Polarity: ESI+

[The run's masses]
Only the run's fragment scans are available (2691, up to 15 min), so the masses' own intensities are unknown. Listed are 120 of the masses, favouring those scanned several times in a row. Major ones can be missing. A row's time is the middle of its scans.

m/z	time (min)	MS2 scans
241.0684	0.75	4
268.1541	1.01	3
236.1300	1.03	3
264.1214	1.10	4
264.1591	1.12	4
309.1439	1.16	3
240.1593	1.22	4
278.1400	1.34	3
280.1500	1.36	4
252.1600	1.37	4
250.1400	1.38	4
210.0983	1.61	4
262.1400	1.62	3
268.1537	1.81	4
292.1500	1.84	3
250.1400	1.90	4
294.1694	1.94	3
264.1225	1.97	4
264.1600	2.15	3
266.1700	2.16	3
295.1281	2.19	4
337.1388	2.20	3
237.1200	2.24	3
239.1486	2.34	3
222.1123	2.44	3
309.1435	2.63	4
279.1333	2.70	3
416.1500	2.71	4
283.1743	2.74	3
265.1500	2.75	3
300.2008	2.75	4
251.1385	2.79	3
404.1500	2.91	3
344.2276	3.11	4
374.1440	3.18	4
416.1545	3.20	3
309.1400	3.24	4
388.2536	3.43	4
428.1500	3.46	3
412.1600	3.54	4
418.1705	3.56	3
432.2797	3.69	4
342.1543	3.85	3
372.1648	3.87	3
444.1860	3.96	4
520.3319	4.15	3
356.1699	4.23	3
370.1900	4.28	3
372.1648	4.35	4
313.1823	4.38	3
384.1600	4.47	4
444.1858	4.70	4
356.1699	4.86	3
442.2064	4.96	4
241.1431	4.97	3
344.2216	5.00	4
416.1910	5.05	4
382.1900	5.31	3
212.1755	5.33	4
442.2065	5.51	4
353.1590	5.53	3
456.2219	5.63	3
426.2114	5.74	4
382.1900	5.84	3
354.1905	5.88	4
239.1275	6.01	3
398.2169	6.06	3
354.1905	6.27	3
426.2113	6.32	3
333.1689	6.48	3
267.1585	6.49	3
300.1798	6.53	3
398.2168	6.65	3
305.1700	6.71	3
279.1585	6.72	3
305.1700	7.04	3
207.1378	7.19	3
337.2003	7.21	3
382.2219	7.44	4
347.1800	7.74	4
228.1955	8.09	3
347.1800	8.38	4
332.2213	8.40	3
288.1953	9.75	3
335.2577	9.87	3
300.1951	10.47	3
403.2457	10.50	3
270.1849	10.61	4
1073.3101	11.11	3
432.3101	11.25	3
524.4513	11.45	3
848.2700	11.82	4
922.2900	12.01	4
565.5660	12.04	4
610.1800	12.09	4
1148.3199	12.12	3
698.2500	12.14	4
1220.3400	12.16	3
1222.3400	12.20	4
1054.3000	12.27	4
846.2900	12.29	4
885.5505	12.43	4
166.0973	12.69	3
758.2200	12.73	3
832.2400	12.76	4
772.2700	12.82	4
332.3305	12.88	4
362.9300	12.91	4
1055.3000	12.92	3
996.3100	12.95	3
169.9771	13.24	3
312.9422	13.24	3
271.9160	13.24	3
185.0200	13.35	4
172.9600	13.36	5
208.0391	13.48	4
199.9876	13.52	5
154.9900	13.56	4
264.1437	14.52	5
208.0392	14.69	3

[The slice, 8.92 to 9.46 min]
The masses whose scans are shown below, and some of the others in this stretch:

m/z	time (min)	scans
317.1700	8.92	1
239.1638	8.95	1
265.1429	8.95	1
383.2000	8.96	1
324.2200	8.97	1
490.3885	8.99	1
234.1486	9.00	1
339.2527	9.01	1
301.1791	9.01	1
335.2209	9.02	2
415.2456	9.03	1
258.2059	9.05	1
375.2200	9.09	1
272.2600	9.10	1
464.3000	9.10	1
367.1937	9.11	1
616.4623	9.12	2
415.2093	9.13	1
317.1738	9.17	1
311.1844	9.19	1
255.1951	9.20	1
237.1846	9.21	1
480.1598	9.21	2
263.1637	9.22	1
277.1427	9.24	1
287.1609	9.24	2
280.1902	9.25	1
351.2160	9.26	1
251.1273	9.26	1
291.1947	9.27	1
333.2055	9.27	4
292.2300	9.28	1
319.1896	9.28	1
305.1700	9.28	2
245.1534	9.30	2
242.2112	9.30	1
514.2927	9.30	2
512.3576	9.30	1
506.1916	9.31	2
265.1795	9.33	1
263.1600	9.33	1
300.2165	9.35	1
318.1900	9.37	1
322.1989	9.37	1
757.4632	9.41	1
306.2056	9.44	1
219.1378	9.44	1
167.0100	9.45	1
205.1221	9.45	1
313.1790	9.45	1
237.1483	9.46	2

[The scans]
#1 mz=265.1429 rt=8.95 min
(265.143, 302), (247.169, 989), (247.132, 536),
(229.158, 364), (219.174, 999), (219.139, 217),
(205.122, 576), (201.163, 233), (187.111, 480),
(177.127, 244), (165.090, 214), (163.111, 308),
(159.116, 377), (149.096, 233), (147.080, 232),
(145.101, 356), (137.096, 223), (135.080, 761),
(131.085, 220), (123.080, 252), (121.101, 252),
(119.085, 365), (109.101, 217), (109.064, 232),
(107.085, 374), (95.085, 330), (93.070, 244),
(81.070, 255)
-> The ion is C15H21O4+. Estimated probability 1.00.
Fragment ions:
265.143 = C15H21O4+ (precursor)
247.132 = C15H19O3+ (H2O lost)
205.122 = C13H17O2+ (C2H4O2 lost)
187.111 = C13H15O+ (C2H6O3 lost)
177.127 = C12H17O+ (C3H4O3 lost)
165.090 = C10H13O2+
163.111 = C11H15O+
159.116 = C12H15+
149.096 = C10H13O+
147.080 = C10H11O+
137.096 = C9H13O+
135.080 = C9H11O+
131.085 = C10H11+
123.080 = C8H11O+
119.085 = C9H11+
109.101 = C8H13+
109.064 = C7H9O+
107.085 = C8H11+
95.085 = C7H11+
93.070 = C7H9+
81.070 = C6H9+

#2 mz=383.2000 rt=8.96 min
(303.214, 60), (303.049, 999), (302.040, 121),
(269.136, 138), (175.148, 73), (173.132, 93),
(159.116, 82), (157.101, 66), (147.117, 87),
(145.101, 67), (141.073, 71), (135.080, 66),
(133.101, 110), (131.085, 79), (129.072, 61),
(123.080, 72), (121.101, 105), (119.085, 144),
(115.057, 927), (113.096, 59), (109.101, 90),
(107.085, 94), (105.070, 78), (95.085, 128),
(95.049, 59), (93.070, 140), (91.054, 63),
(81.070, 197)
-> Fragments with one fitting formula: 173.132 C13H17+, 159.116 C12H15+, 157.101 C12H13+, 147.117 C11H15+, 135.080 C9H11O+, 131.085 C10H11+, 123.080 C8H11O+, 119.085 C9H11+, 113.096 C7H13O+, 109.101 C8H13+, 107.085 C8H11+, 105.070 C8H9+, 95.085 C7H11+, 95.049 C6H7O+, 93.070 C7H9+, 91.054 C7H7+, 81.070 C6H9+. No confident formula. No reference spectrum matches.

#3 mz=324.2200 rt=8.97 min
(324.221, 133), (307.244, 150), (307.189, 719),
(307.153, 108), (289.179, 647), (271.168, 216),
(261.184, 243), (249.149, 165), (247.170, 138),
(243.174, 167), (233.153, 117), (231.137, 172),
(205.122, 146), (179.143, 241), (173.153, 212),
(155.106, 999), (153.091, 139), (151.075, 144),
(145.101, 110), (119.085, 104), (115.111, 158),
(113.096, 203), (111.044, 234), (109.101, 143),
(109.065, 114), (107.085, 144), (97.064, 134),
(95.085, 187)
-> Fragments with one fitting formula: 119.085 C9H11+, 115.111 C7H15O+, 113.096 C7H13O+, 111.044 C6H7O2+, 109.101 C8H13+, 109.065 C7H9O+, 107.085 C8H11+, 97.064 C6H9O+, 95.085 C7H11+. No confident formula. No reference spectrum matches.

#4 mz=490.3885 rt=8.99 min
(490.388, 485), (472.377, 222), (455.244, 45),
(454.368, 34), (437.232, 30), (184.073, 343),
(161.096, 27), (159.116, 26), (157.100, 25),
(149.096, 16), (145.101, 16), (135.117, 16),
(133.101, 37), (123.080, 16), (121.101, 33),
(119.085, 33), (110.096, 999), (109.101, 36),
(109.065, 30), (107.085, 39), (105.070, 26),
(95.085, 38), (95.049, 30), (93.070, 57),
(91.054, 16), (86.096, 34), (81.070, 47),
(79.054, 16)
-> Precursor loses H2O to 472.377. Fragments with one fitting formula: 110.096 C7H12N+, 93.070 C7H9+. No confident formula. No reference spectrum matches.

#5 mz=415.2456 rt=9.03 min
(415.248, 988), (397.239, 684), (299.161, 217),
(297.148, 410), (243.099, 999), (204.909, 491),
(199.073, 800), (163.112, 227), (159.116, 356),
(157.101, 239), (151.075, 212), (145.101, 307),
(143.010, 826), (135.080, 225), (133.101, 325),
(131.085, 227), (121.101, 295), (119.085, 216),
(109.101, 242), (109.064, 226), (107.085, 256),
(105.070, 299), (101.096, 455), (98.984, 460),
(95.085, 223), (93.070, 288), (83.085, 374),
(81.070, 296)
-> Fragments with one fitting formula: 163.112 C11H15O+, 159.116 C12H15+, 157.101 C12H13+, 135.080 C9H11O+, 131.085 C10H11+, 119.085 C9H11+, 109.101 C8H13+, 109.064 C7H9O+, 107.085 C8H11+, 105.070 C8H9+, 101.096 C6H13O+, 95.085 C7H11+, 93.070 C7H9+, 83.085 C6H11+, 81.070 C6H9+. Ranked ion formulas (unconfirmed): C18H40O8P+ 0.14; C23H36NaO5+ 0.09. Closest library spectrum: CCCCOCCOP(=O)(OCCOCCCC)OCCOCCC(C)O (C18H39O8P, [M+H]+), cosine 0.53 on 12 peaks; too weak to name it.

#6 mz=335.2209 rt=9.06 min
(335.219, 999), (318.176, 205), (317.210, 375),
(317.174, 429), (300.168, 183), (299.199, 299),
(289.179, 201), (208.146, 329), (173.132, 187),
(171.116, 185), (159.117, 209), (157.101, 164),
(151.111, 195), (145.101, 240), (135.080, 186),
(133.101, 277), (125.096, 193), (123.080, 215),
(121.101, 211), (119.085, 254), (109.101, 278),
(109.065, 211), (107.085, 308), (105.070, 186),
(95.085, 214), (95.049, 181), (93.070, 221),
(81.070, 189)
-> The ion is C20H31O4+. Estimated probability 1.00.
Fragment ions:
335.219 = C20H31O4+ (precursor)
317.210 = C20H29O3+ (H2O lost)
299.199 = C20H27O2+ (2 H2O lost)
289.179 = C18H25O3+ (C2H6O lost)
208.146 = C13H20O2+•
173.132 = C13H17+
171.116 = C13H15+
159.117 = C12H15+
157.101 = C12H13+
151.111 = C10H15O+
135.080 = C9H11O+
125.096 = C8H13O+
123.080 = C8H11O+
119.085 = C9H11+
109.101 = C8H13+
109.065 = C7H9O+
107.085 = C8H11+
105.070 = C8H9+
95.085 = C7H11+
95.049 = C6H7O+
93.070 = C7H9+
81.070 = C6H9+

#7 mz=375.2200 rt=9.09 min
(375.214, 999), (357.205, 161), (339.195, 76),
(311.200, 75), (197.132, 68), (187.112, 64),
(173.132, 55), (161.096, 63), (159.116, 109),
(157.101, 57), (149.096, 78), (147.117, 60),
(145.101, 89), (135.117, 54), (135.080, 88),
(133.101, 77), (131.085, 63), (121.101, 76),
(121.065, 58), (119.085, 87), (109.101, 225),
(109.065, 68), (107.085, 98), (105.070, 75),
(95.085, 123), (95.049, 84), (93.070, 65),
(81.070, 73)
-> Fragments with one fitting formula: 173.132 C13H17+, 159.116 C12H15+, 157.101 C12H13+, 149.096 C10H13O+, 147.117 C11H15+, 135.117 C10H15+, 135.080 C9H11O+, 131.085 C10H11+, 121.065 C8H9O+, 119.085 C9H11+, 109.101 C8H13+, 109.065 C7H9O+, 107.085 C8H11+, 105.070 C8H9+, 95.085 C7H11+, 95.049 C6H7O+, 93.070 C7H9+, 81.070 C6H9+. No confident formula. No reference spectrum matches.

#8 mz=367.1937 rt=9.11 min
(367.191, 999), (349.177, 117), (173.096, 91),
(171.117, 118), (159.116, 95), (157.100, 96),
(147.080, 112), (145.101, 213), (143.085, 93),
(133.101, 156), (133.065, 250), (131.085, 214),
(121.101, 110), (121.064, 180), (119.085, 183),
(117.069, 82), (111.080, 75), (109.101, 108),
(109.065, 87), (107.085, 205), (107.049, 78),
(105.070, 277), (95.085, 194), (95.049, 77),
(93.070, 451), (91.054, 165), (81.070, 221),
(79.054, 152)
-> Ranked ion formulas (unconfirmed): C20H31O4S+ 0.79. Top candidate: [M+H]+ of C20H30O4S. Under C20H31O4S+: fragments: 173.096 C12H13O+, 171.117 C13H15+, 159.116 C12H15+, 157.100 C12H13+, 147.080 C10H11O+, 143.085 C11H11+, 133.065 C9H9O+, 131.085 C10H11+, 121.064 C8H9O+, 119.085 C9H11+, 117.069 C9H9+, 111.080 C7H11O+, 109.101 C8H13+, 109.065 C7H9O+, 107.085 C8H11+, 107.049 C7H7O+, 105.070 C8H9+, 95.085 C7H11+, 95.049 C6H7O+, 93.070 C7H9+, 91.054 C7H7+, 81.070 C6H9+, 79.054 C6H7+. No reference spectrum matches.

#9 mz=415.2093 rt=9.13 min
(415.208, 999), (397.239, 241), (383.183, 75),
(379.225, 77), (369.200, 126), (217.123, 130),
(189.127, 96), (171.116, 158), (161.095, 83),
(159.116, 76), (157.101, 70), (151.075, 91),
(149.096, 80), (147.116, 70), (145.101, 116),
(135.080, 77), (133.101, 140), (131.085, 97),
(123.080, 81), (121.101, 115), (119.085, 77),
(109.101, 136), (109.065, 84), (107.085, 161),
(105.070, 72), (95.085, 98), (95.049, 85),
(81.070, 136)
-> The ion is C22H32NaO6+. This scan alone may not settle the call. Estimated probability 0.91.
Candidates for C22H32O6 [M+Na]+, with the chance of each:
Ajugarin II, CC(=O)OCC12C(O)CC(C)C(C)(CCC3=CC(=O)OC3)C1CCCC21CO1, p=14%
Blinin, CC(=O)OCC12CCC(C)C(C)(CCC3=CC(=O)OC3)C1CC(O)C=C2CO, p=4%
something else, p=82%
Fragment ions:
415.208 = C22H32NaO6+ (precursor)
383.183 = C21H28NaO5+ (CH4O lost)
189.127 = C13H17O+
171.116 = C13H15+
161.095 = C11H13O+
159.116 = C12H15+
157.101 = C12H13+
151.075 = C9H11O2+
149.096 = C10H13O+
147.116 = C11H15+
135.080 = C9H11O+
131.085 = C10H11+
123.080 = C8H11O+
119.085 = C9H11+
109.101 = C8H13+
109.065 = C7H9O+
107.085 = C8H11+
105.070 = C8H9+
95.085 = C7H11+
95.049 = C6H7O+
81.070 = C6H9+

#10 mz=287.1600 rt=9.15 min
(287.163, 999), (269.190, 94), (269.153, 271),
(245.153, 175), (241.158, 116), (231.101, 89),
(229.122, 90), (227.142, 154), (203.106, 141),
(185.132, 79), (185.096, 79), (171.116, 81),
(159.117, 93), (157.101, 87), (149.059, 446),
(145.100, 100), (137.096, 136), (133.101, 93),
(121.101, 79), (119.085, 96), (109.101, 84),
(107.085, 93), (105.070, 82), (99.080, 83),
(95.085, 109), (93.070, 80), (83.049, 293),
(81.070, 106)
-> Fragments with one fitting formula: 159.117 C12H15+, 137.096 C9H13O+, 119.085 C9H11+, 109.101 C8H13+, 107.085 C8H11+, 105.070 C8H9+, 99.080 C6H11O+, 95.085 C7H11+, 93.070 C7H9+, 83.049 C5H7O+, 81.070 C6H9+. No confident formula. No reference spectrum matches.

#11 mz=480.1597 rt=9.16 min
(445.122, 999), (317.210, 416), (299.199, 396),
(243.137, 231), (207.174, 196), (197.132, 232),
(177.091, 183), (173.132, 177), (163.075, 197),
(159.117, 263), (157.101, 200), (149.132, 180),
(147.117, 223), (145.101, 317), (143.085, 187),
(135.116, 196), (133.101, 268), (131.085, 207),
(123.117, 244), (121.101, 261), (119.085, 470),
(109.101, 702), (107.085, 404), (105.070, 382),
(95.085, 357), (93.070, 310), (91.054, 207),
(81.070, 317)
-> Precursor loses H2O + NH3 to 445.122. Fragments with one fitting formula: 173.132 C13H17+, 159.117 C12H15+, 157.101 C12H13+, 149.132 C11H17+, 147.117 C11H15+, 143.085 C11H11+, 135.116 C10H15+, 131.085 C10H11+, 123.117 C9H15+, 119.085 C9H11+, 109.101 C8H13+, 107.085 C8H11+, 105.070 C8H9+, 95.085 C7H11+, 93.070 C7H9+, 91.054 C7H7+, 81.070 C6H9+. No confident formula. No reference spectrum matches.

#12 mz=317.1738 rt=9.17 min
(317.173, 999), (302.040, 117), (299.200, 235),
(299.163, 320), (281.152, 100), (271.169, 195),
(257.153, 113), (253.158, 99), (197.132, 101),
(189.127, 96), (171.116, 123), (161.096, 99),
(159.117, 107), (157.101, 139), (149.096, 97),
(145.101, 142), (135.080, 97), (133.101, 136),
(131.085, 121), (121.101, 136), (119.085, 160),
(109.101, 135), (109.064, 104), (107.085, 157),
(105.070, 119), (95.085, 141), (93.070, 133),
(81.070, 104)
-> The ion is C19H25O4+. Estimated probability 1.00.
Fragment ions:
317.173 = C19H25O4+ (precursor)
299.163 = C19H23O3+ (H2O lost)
281.152 = C19H21O2+ (2 H2O lost)
271.169 = C18H23O2+ (CH2O2 lost)
257.153 = C17H21O2+ (C2H4O2 lost)
253.158 = C18H21O+ (CH2O2 + H2O lost)
197.132 = C15H17+
189.127 = C13H17O+
171.116 = C13H15+
161.096 = C11H13O+
159.117 = C12H15+
157.101 = C12H13+
149.096 = C10H13O+
135.080 = C9H11O+
131.085 = C10H11+
119.085 = C9H11+
109.101 = C8H13+
109.064 = C7H9O+
107.085 = C8H11+
105.070 = C8H9+
95.085 = C7H11+
93.070 = C7H9+
81.070 = C6H9+

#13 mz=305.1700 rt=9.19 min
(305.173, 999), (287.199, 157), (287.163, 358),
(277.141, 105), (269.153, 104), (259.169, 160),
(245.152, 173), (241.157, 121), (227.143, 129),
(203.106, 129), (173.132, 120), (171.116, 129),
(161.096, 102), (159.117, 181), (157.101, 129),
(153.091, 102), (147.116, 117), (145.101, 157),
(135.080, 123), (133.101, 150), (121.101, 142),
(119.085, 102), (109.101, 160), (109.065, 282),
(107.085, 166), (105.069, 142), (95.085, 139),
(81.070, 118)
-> Fragments with one fitting formula: 173.132 C13H17+, 159.117 C12H15+, 147.116 C11H15+, 135.080 C9H11O+, 119.085 C9H11+, 109.101 C8H13+, 109.065 C7H9O+, 107.085 C8H11+, 105.069 C8H9+, 95.085 C7H11+, 81.070 C6H9+. No confident formula. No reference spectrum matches.

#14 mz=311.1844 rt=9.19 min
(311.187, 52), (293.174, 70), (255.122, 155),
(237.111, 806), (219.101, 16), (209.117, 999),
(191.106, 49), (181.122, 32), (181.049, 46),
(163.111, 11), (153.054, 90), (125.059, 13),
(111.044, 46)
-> C17H27O5+; most likely C17H26O5 as [M+H]+. No structure assigned. Estimated probability 0.83.
Fragment ions:
311.187 = C17H27O5+ (precursor)
293.174 = C17H25O4+ (H2O lost)
255.122 = C13H19O5+ (C4H8 lost)
237.111 = C13H17O4+ (C4H10O lost)
209.117 = C12H17O3+
191.106 = C12H15O2+
181.049 = C9H9O4+
153.054 = C8H9O3+
111.044 = C6H7O2+

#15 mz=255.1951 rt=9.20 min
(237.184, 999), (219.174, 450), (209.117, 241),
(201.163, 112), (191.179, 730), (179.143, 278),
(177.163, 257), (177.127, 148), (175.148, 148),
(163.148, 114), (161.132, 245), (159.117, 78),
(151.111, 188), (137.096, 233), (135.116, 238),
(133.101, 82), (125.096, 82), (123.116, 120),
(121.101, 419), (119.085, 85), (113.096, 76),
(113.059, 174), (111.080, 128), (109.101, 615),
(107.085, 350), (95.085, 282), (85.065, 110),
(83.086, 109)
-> The ion is C15H27O3+. Estimated probability 1.00.
Fragment ions:
237.184 = C15H25O2+ (H2O lost)
219.174 = C15H23O+ (2 H2O lost)
201.163 = C15H21+ (3 H2O lost)
191.179 = C14H23+ (CH2O2 + H2O lost)
179.143 = C12H19O+ (C3H8O2 lost)
177.163 = C13H21+ (C2H6O3 lost)
177.127 = C12H17O+
175.148 = C13H19+
163.148 = C12H19+ (C3H8O3 lost)
161.132 = C12H17+
159.117 = C12H15+
151.111 = C10H15O+
137.096 = C9H13O+
135.116 = C10H15+
125.096 = C8H13O+
123.116 = C9H15+
119.085 = C9H11+
113.096 = C7H13O+
113.059 = C6H9O2+
111.080 = C7H11O+
109.101 = C8H13+
107.085 = C8H11+
95.085 = C7H11+
85.065 = C5H9O+
83.086 = C6H11+

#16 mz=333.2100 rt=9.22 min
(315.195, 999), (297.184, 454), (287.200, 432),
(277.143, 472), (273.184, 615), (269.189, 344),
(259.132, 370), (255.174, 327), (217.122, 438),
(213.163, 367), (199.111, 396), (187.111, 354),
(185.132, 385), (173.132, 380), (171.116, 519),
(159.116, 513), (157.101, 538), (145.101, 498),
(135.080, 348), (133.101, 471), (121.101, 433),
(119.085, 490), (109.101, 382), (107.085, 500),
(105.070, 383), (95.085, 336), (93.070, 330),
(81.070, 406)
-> Fragments with one fitting formula: 173.132 C13H17+, 171.116 C13H15+, 159.116 C12H15+, 157.101 C12H13+, 119.085 C9H11+, 109.101 C8H13+, 107.085 C8H11+, 105.070 C8H9+, 95.085 C7H11+, 93.070 C7H9+, 81.070 C6H9+. No confident formula. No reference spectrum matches.

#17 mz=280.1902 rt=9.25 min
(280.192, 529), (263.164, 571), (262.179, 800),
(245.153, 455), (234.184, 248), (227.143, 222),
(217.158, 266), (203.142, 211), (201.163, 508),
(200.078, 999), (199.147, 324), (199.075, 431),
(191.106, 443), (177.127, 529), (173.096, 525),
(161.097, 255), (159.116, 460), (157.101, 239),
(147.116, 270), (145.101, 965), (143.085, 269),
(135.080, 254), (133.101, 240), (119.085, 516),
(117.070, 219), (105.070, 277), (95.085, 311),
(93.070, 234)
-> Precursor loses NH3 to 263.164, H2O to 262.179, H2O + NH3 to 245.153, CH2O2 to 234.184. Fragments with one fitting formula: 159.116 C12H15+, 147.116 C11H15+, 135.080 C9H11O+, 119.085 C9H11+, 117.070 C9H9+, 105.070 C8H9+, 95.085 C7H11+, 93.070 C7H9+. No confident formula. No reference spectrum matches.

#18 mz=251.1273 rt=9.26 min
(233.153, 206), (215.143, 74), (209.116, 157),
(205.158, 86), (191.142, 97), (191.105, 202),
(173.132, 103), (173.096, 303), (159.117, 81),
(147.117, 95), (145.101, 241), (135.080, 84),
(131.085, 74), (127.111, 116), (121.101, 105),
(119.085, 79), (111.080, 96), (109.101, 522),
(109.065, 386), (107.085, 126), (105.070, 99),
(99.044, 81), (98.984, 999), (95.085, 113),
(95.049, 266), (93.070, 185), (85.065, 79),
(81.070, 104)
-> The ion is C14H19O4+. Estimated probability 1.00.
Fragment ions:
209.116 = C12H17O3+ (C2H2O lost)
191.105 = C12H15O2+ (C2H4O2 lost)
173.132 = C13H17+ (CH2O4 lost)
173.096 = C12H13O+ (C2H6O3 lost)
159.117 = C12H15+ (C2H4O4 lost)
147.117 = C11H15+
135.080 = C9H11O+
131.085 = C10H11+
127.111 = C8H15O+
119.085 = C9H11+
111.080 = C7H11O+
109.101 = C8H13+
109.065 = C7H9O+
107.085 = C8H11+
105.070 = C8H9+
99.044 = C5H7O2+
95.085 = C7H11+
95.049 = C6H7O+
93.070 = C7H9+
85.065 = C5H9O+
81.070 = C6H9+

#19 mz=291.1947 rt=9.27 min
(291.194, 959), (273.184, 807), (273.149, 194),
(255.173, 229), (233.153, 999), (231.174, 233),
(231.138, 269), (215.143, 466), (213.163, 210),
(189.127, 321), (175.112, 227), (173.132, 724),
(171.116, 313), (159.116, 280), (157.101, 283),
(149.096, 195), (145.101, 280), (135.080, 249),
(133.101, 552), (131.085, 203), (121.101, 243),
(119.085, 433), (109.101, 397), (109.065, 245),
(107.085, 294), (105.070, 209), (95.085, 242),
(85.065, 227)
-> The ion is C18H27O3+. Estimated probability 1.00.
Fragment ions:
291.194 = C18H27O3+ (precursor)
273.184 = C18H25O2+ (H2O lost)
255.173 = C18H23O+ (2 H2O lost)
233.153 = C15H21O2+ (C3H6O lost)
231.174 = C16H23O+ (C2H4O2 lost)
231.138 = C15H19O2+ (C3H8O lost)
215.143 = C15H19O+ (C3H8O2 lost)
213.163 = C16H21+ (C2H6O3 lost)
189.127 = C13H17O+
175.112 = C12H15O+
173.132 = C13H17+
171.116 = C13H15+
159.116 = C12H15+
157.101 = C12H13+
149.096 = C10H13O+
135.080 = C9H11O+
131.085 = C10H11+
119.085 = C9H11+
109.101 = C8H13+
109.065 = C7H9O+
107.085 = C8H11+
105.070 = C8H9+
95.085 = C7H11+
85.065 = C5H9O+

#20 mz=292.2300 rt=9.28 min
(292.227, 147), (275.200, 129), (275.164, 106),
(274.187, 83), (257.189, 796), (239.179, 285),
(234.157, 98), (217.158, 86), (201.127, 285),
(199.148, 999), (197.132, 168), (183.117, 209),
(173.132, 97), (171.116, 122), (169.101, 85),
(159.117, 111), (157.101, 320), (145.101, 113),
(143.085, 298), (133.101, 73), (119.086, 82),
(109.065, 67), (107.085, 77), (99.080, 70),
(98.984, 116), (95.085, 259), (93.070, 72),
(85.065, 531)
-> Fragments with one fitting formula: 85.065 C5H9O+. No confident formula. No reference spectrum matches.

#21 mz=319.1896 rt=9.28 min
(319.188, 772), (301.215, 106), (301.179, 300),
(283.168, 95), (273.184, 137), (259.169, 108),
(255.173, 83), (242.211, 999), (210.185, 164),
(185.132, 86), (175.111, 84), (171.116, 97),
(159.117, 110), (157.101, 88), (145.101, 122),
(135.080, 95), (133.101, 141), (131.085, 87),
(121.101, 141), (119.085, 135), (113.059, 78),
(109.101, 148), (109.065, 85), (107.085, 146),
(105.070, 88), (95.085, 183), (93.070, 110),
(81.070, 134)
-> The ion is C19H27O4+. Estimated probability 0.99.
Fragment ions:
319.188 = C19H27O4+ (precursor)
301.179 = C19H25O3+ (H2O lost)
283.168 = C19H23O2+ (2 H2O lost)
273.184 = C18H25O2+ (CH2O2 lost)
259.169 = C17H23O2+ (C2H4O2 lost)
255.173 = C18H23O+ (CH2O2 + H2O lost)
185.132 = C14H17+
175.111 = C12H15O+
171.116 = C13H15+
159.117 = C12H15+
157.101 = C12H13+
135.080 = C9H11O+
131.085 = C10H11+
119.085 = C9H11+
113.059 = C6H9O2+
109.101 = C8H13+
109.065 = C7H9O+
107.085 = C8H11+
105.070 = C8H9+
95.085 = C7H11+
93.070 = C7H9+
81.070 = C6H9+

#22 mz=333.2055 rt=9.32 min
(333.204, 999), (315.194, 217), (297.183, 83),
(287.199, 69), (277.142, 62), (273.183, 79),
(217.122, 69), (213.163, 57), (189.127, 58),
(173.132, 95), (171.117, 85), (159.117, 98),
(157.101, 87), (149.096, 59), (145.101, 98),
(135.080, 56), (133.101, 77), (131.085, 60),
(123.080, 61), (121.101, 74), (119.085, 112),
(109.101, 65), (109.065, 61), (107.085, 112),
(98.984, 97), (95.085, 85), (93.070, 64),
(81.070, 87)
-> The ion is C20H29O4+. Estimated probability 1.00.
Fragment ions:
333.204 = C20H29O4+ (precursor)
315.194 = C20H27O3+ (H2O lost)
297.183 = C20H25O2+ (2 H2O lost)
287.199 = C19H27O2+ (CH2O2 lost)
277.142 = C16H21O4+ (C4H8 lost)
273.183 = C18H25O2+ (C2H4O2 lost)
217.122 = C14H17O2+
213.163 = C16H21+
189.127 = C13H17O+
173.132 = C13H17+
171.117 = C13H15+
159.117 = C12H15+
157.101 = C12H13+
149.096 = C10H13O+
135.080 = C9H11O+
131.085 = C10H11+
123.080 = C8H11O+
119.085 = C9H11+
109.101 = C8H13+
109.065 = C7H9O+
107.085 = C8H11+
95.085 = C7H11+
93.070 = C7H9+
81.070 = C6H9+

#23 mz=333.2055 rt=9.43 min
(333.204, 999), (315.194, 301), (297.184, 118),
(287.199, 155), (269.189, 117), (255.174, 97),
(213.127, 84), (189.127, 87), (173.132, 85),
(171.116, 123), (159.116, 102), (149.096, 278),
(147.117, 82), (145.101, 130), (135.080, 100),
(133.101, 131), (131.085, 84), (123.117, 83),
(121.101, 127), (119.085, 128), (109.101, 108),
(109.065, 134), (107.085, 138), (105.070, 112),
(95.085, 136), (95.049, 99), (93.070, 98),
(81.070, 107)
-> The ion is C20H29O4+. Estimated probability 1.00.
Fragment ions:
333.204 = C20H29O4+ (precursor)
315.194 = C20H27O3+ (H2O lost)
297.184 = C20H25O2+ (2 H2O lost)
287.199 = C19H27O2+ (CH2O2 lost)
269.189 = C19H25O+ (CH2O2 + H2O lost)
255.174 = C18H23O+ (C2H6O3 lost)
213.127 = C15H17O+
189.127 = C13H17O+
173.132 = C13H17+
171.116 = C13H15+
159.116 = C12H15+
149.096 = C10H13O+
147.117 = C11H15+
135.080 = C9H11O+
131.085 = C10H11+
123.117 = C9H15+
119.085 = C9H11+
109.101 = C8H13+
109.065 = C7H9O+
107.085 = C8H11+
105.070 = C8H9+
95.085 = C7H11+
95.049 = C6H7O+
93.070 = C7H9+
81.070 = C6H9+

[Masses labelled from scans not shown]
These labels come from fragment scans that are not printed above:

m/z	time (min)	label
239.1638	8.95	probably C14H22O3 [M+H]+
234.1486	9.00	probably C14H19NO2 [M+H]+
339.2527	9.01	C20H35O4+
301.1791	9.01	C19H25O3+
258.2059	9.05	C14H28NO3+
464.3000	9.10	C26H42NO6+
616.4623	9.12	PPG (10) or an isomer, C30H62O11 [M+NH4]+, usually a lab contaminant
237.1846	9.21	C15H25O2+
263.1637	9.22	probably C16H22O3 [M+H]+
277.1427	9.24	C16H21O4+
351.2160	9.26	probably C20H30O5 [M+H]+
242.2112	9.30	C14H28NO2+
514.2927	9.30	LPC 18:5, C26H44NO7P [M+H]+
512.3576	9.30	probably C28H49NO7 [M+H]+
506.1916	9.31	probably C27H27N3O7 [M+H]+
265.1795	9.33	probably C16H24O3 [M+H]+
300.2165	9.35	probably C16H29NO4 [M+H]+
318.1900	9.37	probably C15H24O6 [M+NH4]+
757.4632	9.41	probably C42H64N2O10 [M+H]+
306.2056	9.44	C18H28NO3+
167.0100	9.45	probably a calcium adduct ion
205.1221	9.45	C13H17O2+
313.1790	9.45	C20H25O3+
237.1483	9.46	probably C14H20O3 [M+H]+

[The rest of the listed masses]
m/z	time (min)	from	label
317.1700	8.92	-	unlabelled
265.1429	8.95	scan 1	C15H21O4+
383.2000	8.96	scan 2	unlabelled
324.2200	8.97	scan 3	unlabelled
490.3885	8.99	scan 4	unlabelled
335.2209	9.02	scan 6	C20H31O4+
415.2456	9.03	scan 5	unlabelled
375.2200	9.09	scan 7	unlabelled
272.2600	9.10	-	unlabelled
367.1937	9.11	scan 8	unlabelled
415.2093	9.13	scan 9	probably C22H32NaO6+
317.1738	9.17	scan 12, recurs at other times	C19H25O4+ (perhaps background, or a peak's tail)
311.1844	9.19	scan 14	probably C17H26O5 [M+H]+
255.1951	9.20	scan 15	C15H27O3+
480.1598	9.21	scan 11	unlabelled
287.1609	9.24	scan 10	unlabelled
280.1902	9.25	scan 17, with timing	probably [M+NH4]+ of the molecule that gives 263.1637 (C16H22O3)
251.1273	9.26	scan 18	C14H19O4+
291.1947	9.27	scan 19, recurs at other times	C18H27O3+ (perhaps background, or a peak's tail)
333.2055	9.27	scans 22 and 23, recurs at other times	C20H29O4+ (perhaps background, or a peak's tail)
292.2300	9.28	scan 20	unlabelled
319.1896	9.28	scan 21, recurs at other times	C19H27O4+ (perhaps background, or a peak's tail)
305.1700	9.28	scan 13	unlabelled
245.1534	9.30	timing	probably [M+H-H2O]+ of the molecule that gives 263.1637 (C16H22O3)
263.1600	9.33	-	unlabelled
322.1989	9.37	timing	probably [M+Na]+ of the molecule that gives 300.2165 (C16H29NO4)
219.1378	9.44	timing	probably [M+H-H2O]+ of the molecule that gives 237.1483 (C14H20O3)

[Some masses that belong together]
- At 9.22 min, 3 masses probably come from one molecule, C16H22O3: 263.1637 [M+H]+, 280.1902 [M+NH4]+ and 245.1534 [M+H-H2O]+.
- At 9.35 min, 2 masses probably come from one molecule, C16H29NO4: 300.2165 [M+H]+ and 322.1989 [M+Na]+.
- At 9.46 min, 2 masses probably come from one molecule, C14H20O3: 237.1483 [M+H]+ and 219.1378 [M+H-H2O]+.